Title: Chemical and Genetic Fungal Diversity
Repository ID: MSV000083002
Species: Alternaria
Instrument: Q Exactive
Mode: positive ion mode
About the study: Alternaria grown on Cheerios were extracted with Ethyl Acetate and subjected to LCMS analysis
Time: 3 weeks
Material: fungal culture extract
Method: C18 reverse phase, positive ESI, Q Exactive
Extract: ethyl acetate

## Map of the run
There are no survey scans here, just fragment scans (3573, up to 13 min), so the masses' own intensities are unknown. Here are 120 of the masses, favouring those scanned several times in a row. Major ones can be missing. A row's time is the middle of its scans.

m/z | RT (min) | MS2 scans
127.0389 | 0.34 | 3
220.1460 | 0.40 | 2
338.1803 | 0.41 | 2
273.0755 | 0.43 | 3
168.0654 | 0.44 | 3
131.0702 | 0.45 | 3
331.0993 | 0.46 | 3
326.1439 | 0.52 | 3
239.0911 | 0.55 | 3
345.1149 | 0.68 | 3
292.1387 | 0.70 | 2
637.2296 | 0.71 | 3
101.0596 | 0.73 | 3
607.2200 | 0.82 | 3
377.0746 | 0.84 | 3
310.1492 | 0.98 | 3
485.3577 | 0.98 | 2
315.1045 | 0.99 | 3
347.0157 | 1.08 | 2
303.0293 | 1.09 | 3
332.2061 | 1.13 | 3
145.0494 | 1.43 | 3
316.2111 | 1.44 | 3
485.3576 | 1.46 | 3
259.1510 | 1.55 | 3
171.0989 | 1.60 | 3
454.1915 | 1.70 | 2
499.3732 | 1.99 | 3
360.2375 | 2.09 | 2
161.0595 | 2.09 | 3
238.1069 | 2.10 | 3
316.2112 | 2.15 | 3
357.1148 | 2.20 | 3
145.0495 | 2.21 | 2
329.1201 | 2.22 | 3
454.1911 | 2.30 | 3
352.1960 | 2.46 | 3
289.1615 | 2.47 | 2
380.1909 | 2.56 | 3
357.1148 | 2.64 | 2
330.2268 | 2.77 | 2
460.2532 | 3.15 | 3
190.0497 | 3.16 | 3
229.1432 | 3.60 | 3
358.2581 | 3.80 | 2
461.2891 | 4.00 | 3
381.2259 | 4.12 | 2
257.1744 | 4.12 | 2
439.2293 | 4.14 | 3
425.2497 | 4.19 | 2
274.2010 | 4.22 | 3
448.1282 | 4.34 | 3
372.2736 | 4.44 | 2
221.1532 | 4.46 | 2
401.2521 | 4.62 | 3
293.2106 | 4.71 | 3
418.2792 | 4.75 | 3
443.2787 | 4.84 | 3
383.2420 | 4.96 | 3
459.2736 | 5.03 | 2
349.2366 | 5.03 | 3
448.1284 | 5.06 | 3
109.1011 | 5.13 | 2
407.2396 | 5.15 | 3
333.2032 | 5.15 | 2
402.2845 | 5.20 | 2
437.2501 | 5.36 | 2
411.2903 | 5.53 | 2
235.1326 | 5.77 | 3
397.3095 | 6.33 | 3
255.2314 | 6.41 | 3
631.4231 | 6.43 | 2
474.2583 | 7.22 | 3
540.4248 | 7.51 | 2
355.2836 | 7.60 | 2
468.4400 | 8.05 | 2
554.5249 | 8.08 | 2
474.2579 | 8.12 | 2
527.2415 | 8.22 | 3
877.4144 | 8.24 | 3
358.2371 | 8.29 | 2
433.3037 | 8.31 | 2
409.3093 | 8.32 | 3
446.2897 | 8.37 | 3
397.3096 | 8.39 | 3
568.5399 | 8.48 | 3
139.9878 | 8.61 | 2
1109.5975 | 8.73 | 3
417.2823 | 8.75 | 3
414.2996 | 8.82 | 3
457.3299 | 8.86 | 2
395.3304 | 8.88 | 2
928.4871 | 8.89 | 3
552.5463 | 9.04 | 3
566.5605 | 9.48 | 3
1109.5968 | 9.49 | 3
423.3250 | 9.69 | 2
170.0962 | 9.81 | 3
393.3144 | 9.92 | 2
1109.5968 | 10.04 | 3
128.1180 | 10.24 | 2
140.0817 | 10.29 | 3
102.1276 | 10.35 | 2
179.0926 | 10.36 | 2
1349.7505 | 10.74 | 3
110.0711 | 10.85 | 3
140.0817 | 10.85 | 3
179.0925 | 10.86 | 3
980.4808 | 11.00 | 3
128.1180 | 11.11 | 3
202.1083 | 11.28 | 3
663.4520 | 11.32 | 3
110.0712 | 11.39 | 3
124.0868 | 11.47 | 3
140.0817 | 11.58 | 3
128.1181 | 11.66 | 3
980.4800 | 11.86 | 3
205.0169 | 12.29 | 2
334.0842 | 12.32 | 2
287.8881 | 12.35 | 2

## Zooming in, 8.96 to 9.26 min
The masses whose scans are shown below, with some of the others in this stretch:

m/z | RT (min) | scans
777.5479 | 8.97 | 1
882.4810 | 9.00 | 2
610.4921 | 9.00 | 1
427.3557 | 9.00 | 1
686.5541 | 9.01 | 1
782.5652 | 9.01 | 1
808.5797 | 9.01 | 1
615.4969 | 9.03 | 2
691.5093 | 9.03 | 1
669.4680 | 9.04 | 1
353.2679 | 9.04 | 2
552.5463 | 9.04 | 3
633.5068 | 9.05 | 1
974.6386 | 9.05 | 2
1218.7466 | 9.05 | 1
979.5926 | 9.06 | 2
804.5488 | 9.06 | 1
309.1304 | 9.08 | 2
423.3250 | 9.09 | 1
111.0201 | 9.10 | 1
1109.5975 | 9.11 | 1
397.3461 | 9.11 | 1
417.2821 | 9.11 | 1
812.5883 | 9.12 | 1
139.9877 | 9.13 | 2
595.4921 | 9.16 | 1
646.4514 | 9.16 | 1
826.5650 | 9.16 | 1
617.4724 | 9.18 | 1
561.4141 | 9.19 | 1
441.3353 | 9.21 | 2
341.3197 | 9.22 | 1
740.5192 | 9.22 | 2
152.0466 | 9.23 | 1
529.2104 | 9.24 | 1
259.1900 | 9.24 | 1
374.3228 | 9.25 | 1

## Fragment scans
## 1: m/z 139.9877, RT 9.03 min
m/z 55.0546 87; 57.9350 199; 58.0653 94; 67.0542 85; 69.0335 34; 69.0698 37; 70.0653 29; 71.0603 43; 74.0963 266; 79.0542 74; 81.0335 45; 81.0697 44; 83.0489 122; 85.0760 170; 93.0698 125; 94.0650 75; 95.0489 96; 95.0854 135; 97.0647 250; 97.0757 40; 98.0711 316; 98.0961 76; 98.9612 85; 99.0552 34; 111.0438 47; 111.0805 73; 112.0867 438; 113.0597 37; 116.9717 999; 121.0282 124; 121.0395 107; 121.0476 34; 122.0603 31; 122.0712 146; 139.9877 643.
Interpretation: Reads as inorganic or metal-containing ion. A better scan would help confirm this.

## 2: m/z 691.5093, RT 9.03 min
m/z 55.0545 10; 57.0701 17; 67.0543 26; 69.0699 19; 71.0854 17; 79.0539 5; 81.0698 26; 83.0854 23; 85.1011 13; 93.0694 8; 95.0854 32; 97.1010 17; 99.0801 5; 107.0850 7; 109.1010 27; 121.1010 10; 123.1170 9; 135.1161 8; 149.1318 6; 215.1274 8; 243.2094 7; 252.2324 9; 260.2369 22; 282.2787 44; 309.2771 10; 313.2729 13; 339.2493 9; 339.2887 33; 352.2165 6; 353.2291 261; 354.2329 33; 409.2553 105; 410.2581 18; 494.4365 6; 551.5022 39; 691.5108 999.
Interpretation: By mass alone: 109.1010 C8H13+, 97.1010 C7H13+, 95.0854 C7H11+, 83.0854 C6H11+, 81.0698 C6H9+, 71.0854 C5H11+, 69.0699 C5H9+, 67.0543 C5H7+, 57.0701 C4H9+. No confident formula. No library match.

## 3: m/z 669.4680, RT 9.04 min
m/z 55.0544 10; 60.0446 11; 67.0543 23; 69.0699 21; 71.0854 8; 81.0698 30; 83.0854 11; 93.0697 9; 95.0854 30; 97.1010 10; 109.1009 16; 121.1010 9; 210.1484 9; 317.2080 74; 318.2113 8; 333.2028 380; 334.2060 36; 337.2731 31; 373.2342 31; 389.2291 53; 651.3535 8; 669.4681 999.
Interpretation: Ion formula probably C39H66NaO7+.
Peak formulas, by exact mass: 67.0543 C5H7+; 69.0699 C5H9+; 81.0698 C6H9+; 95.0854 C7H11+; 109.1009 C8H13+; 317.2080 C18H30NaO3+; 333.2028 C18H30NaO4+; 337.2731 C21H37O3+; 373.2342 C21H34NaO4+; 389.2291 C21H34NaO5+; 669.4681 precursor

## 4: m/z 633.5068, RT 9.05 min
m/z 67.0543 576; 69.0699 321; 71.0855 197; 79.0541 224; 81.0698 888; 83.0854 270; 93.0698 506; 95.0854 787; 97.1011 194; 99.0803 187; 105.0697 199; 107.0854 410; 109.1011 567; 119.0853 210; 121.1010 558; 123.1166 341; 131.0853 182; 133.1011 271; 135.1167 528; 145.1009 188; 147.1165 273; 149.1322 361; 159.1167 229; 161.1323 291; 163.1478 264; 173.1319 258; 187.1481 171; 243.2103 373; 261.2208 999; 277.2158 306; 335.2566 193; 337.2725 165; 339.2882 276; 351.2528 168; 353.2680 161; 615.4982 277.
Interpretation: Ion formula probably C39H69O6+.
Peak formulas, by exact mass: 67.0543 C5H7+; 69.0699 C5H9+; 71.0855 C5H11+; 79.0541 C6H7+; 81.0698 C6H9+; 83.0854 C6H11+; 93.0698 C7H9+; 95.0854 C7H11+; 97.1011 C7H13+; 99.0803 C6H11O+; 105.0697 C8H9+; 107.0854 C8H11+; 109.1011 C8H13+; 119.0853 C9H11+; 123.1166 C9H15+; 131.0853 C10H11+; 133.1011 C10H13+; 135.1167 C10H15+; 145.1009 C11H13+; 147.1165 C11H15+; 149.1322 C11H17+; 159.1167 C12H15+; 161.1323 C12H17+; 163.1478 C12H19+; 173.1319 C13H17+; 187.1481 C14H19+; 243.2103 C18H27+; 261.2208 C18H29O+; 277.2158 C18H29O2+; 335.2566 C21H35O3+; 337.2725 C21H37O3+; 339.2882 C21H39O3+; 351.2528 C21H35O4+; 353.2680 C21H37O4+; 615.4982 C39H67O5+ (H2O lost)

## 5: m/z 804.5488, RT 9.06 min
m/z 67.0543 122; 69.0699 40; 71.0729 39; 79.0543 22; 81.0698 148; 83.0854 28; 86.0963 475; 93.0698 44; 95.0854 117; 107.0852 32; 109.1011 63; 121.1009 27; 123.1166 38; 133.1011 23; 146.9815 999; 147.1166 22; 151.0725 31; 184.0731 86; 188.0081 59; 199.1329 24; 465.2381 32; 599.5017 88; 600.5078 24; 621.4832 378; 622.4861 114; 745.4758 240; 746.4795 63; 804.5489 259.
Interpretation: A weak lead: PC 36:4, C44H80NO8P, [M+Na]+.
Peak formulas, by exact mass: 67.0543 C5H7+; 69.0699 C5H9+; 81.0698 C6H9+; 86.0963 C5H12N+; 93.0698 C7H9+; 95.0854 C7H11+; 109.1011 C8H13+; 146.9815 C2H5NaO4P+; 188.0081 C4H8NNaO4P+; 745.4758 C41H71NaO8P+ (C3H9N lost); 804.5489 precursor

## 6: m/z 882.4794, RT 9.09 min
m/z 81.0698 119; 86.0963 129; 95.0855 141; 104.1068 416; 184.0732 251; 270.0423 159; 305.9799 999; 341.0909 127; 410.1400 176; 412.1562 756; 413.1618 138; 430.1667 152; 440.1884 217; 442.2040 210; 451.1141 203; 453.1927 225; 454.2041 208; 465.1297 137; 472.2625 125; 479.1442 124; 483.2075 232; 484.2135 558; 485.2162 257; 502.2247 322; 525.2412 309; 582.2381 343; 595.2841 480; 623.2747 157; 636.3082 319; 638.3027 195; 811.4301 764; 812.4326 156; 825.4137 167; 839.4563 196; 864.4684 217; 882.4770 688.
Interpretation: Precursor loses H2O to 864.4684. By mass alone: 104.1068 C5H14NO+, 95.0855 C7H11+, 86.0963 C5H12N+, 81.0698 C6H9+. No confident formula. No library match.

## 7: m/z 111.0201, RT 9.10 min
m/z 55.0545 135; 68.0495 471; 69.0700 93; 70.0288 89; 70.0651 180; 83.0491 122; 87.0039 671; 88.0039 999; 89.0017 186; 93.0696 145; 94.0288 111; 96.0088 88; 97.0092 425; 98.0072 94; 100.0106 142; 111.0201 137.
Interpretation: No confident formula. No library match.

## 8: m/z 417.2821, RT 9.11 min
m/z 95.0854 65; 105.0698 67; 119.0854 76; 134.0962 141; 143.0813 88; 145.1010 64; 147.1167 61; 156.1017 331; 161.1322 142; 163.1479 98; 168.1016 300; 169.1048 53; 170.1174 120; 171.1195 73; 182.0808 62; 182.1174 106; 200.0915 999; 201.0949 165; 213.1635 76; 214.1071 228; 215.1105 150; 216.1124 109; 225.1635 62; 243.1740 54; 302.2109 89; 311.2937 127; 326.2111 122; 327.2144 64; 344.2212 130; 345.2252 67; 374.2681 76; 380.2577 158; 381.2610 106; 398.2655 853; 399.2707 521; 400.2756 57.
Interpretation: Ion C25H38NO4+, likely [M+H]+ of C25H37NO4; structure open. What was isolated is the M+1 isotope of that ion.

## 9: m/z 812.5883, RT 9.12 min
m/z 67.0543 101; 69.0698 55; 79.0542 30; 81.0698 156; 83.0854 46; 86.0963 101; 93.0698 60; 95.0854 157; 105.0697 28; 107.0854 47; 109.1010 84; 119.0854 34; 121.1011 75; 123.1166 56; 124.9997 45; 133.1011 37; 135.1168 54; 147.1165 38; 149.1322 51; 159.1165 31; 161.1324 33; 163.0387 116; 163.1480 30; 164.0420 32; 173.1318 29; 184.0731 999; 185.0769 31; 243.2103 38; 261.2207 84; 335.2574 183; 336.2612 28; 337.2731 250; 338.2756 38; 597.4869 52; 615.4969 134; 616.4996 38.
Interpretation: By mass alone: 149.1322 C11H17+, 135.1168 C10H15+, 123.1166 C9H15+, 109.1010 C8H13+, 95.0854 C7H11+, 93.0698 C7H9+, 86.0963 C5H12N+, 81.0698 C6H9+, 69.0698 C5H9+, 67.0543 C5H7+. No confident formula. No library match.

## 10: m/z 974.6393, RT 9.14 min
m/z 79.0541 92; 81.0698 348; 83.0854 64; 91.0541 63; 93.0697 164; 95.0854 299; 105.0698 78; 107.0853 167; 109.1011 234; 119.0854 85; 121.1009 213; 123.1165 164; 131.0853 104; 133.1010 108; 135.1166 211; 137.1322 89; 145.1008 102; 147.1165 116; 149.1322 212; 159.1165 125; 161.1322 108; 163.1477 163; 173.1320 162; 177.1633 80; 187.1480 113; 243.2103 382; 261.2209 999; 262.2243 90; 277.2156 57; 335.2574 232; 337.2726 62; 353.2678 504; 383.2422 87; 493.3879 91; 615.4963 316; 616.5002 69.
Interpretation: By mass alone: 173.1320 C13H17+, 163.1477 C12H19+, 161.1322 C12H17+, 159.1165 C12H15+, 149.1322 C11H17+, 147.1165 C11H15+, 145.1008 C11H13+, 137.1322 C10H17+, 135.1166 C10H15+, 133.1010 C10H13+, 131.0853 C10H11+, 123.1165 C9H15+, 119.0854 C9H11+, 109.1011 C8H13+, 107.0853 C8H11+, 105.0698 C8H9+, 95.0854 C7H11+, 93.0697 C7H9+, 91.0541 C7H7+, 83.0854 C6H11+, 81.0698 C6H9+, 79.0541 C6H7+. No confident formula. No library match.

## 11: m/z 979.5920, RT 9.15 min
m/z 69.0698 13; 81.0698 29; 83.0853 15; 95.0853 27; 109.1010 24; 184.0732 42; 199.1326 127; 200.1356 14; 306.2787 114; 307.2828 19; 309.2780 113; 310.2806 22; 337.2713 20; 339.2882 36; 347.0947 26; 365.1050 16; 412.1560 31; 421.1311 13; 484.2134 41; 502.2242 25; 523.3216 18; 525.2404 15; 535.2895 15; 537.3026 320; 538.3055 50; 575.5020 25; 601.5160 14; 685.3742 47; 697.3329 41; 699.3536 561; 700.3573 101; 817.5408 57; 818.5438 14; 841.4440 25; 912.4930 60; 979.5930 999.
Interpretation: Precursor loses C6H10O5 to 817.5408. By mass alone: 81.0698 C6H9+. No confident formula. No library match.

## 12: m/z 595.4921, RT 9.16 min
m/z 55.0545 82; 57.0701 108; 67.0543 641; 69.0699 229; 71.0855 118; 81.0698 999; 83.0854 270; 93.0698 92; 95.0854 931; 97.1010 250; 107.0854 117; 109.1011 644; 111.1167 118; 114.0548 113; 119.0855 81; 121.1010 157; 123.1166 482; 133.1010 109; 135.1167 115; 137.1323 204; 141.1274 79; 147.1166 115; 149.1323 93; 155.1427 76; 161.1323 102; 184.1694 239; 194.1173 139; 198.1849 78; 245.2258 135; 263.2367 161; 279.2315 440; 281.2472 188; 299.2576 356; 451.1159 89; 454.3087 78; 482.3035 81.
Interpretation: Ion C36H67O6+, likely [M+H]+ of C36H66O6; structure open.
Peak formulas, by exact mass: 55.0545 C4H7+; 57.0701 C4H9+; 67.0543 C5H7+; 69.0699 C5H9+; 71.0855 C5H11+; 81.0698 C6H9+; 83.0854 C6H11+; 93.0698 C7H9+; 95.0854 C7H11+; 97.1010 C7H13+; 107.0854 C8H11+; 109.1011 C8H13+; 111.1167 C8H15+; 119.0855 C9H11+; 123.1166 C9H15+; 133.1010 C10H13+; 135.1167 C10H15+; 137.1323 C10H17+; 141.1274 C9H17O+; 147.1166 C11H15+; 149.1323 C11H17+; 155.1427 C10H19O+; 161.1323 C12H17+; 245.2258 C18H29+; 263.2367 C18H31O+; 279.2315 C18H31O2+; 281.2472 C18H33O2+; 299.2576 C18H35O3+

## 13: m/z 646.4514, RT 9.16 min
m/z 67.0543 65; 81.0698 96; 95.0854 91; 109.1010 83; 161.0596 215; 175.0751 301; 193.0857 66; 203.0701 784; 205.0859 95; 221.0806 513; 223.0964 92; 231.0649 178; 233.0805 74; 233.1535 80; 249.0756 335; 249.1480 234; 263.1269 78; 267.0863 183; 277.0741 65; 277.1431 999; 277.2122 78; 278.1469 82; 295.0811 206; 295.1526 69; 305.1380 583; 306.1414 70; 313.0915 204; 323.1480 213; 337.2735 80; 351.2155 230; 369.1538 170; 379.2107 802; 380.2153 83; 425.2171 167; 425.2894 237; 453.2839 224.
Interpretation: Ion formula probably C34H64NO10+. This ion alone may not settle the call.
Peak formulas, by exact mass: 67.0543 C5H7+; 81.0698 C6H9+; 95.0854 C7H11+; 109.1010 C8H13+; 161.0596 C10H9O2+; 175.0751 C11H11O2+; 193.0857 C11H13O3+; 203.0701 C12H11O3+; 205.0859 C12H13O3+; 221.0806 C12H13O4+; 223.0964 C12H15O4+; 231.0649 C13H11O4+; 233.0805 C13H13O4+; 233.1535 C15H21O2+; 249.0756 C13H13O5+; 249.1480 C15H21O3+; 263.1269 C15H19O4+; 267.0863 C13H15O6+; 277.1431 C16H21O4+; 295.0811 C14H15O7+; 295.1526 C16H23O5+; 305.1380 C17H21O5+; 313.0915 C14H17O8+; 323.1480 C17H23O6+; 337.2735 C21H37O3+; 351.2155 C20H31O5+; 425.2894 C24H41O6+

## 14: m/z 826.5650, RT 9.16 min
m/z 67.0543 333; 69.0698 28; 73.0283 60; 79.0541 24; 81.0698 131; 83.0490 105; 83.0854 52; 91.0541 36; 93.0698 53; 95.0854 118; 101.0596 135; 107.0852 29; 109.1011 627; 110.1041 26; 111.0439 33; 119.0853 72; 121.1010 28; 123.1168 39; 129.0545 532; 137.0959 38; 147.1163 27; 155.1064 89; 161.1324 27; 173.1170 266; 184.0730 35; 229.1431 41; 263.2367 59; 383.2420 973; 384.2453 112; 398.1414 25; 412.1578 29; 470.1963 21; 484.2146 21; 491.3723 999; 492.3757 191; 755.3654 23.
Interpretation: By mass alone: 173.1170 C9H17O3+, 155.1064 C9H15O2+, 129.0545 C6H9O3+, 119.0853 C9H11+, 109.1011 C8H13+, 101.0596 C5H9O2+, 95.0854 C7H11+, 93.0698 C7H9+, 83.0854 C6H11+, 83.0490 C5H7O+, 81.0698 C6H9+, 73.0283 C3H5O2+, 67.0543 C5H7+. No confident formula. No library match.

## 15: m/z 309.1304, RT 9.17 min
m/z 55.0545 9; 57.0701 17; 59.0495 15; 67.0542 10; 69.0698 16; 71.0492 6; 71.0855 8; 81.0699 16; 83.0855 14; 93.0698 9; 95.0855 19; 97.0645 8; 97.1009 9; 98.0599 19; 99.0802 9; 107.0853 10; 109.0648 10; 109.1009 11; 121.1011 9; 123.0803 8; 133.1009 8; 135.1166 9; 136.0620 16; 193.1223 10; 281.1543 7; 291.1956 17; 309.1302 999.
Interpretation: Ion C14H22NaO6+, likely [M+Na]+ of C14H22O6; structure open. A better scan would help confirm this.
Peak formulas, by exact mass: 55.0545 C4H7+; 57.0701 C4H9+; 59.0495 C3H7O+; 67.0542 C5H7+; 69.0698 C5H9+; 71.0492 C4H7O+; 71.0855 C5H11+; 81.0699 C6H9+; 83.0855 C6H11+; 93.0698 C7H9+; 95.0855 C7H11+; 97.0645 C6H9O+; 97.1009 C7H13+; 99.0802 C6H11O+; 107.0853 C8H11+; 109.0648 C7H9O+; 109.1009 C8H13+; 123.0803 C8H11O+; 133.1009 C10H13+; 135.1166 C10H15+; 193.1223 C12H17O2+; 309.1302 precursor

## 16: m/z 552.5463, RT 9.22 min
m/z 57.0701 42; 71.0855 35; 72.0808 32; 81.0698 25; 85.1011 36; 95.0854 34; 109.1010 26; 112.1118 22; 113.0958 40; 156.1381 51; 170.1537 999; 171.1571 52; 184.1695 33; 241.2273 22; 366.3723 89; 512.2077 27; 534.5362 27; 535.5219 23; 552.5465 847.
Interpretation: Ion C34H70N3O2+, likely [M+H]+ of C34H69N3O2; structure open. Class: Fatty Acyls.
Peak formulas, by exact mass: 57.0701 C4H9+; 113.0958 C7H13O+; 156.1381 C9H18NO+; 170.1537 C10H20NO+; 366.3723 C24H48NO+; 552.5465 precursor
Ranked candidates for C34H69N3O2 [M+H]+: CCCCCCCCCCCCCCCCCCCC(=O)NCCCCNCCCNC(=O)CCCCCC (in silico) 0.12; none of these 0.88

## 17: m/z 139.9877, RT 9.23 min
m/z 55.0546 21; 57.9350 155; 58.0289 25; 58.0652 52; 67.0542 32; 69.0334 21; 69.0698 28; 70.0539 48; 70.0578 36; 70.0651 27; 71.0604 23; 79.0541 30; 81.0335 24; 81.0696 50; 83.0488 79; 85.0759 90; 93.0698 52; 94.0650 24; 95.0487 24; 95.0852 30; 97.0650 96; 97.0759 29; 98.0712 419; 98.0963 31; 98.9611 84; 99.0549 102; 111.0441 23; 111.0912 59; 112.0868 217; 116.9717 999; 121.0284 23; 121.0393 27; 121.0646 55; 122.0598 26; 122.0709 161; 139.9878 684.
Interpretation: Reads as inorganic or metal-containing ion. A better scan would help confirm this.

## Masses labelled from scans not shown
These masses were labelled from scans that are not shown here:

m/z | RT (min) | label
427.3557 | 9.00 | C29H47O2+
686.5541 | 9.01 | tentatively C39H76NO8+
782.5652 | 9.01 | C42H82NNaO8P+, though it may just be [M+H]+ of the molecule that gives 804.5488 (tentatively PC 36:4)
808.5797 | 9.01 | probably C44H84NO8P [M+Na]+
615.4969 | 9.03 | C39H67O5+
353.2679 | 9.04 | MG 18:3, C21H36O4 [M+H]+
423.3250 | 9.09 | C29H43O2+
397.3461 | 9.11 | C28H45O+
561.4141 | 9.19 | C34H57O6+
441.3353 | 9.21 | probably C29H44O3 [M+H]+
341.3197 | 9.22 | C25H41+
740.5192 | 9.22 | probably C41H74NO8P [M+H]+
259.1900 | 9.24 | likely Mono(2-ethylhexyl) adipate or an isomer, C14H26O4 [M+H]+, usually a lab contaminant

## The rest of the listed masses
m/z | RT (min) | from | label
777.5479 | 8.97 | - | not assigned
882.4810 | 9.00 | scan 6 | not assigned
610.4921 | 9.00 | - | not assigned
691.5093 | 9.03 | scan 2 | not assigned
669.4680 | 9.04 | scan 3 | tentatively C39H66NaO7+
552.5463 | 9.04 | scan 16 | probably C34H69N3O2 [M+H]+
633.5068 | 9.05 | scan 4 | tentatively C39H69O6+
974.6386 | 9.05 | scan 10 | not assigned
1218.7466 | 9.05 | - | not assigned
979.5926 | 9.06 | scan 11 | not assigned
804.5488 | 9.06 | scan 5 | tentatively PC 36:4, C44H80NO8P [M+Na]+
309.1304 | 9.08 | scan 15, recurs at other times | probably C14H22O6 [M+Na]+ (perhaps background, or a peak's tail)
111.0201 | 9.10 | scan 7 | not assigned
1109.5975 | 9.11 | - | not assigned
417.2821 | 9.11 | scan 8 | perhaps an isotope peak of C25H38NO4+
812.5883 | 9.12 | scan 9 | not assigned
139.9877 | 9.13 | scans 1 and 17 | probably an inorganic or metal-containing ion
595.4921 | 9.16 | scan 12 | probably C36H66O6 [M+H]+
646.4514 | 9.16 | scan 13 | tentatively C34H64NO10+
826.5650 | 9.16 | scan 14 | not assigned
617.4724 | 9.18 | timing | probably [M+Na]+ of the molecule that gives 595.4921 (C36H66O6)
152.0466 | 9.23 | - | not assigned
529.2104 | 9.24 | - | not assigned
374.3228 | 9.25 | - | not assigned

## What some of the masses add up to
- At 9.16 min, 2 masses probably come from one molecule, C36H66O6: 595.4921 [M+H]+ and 617.4724 [M+Na]+.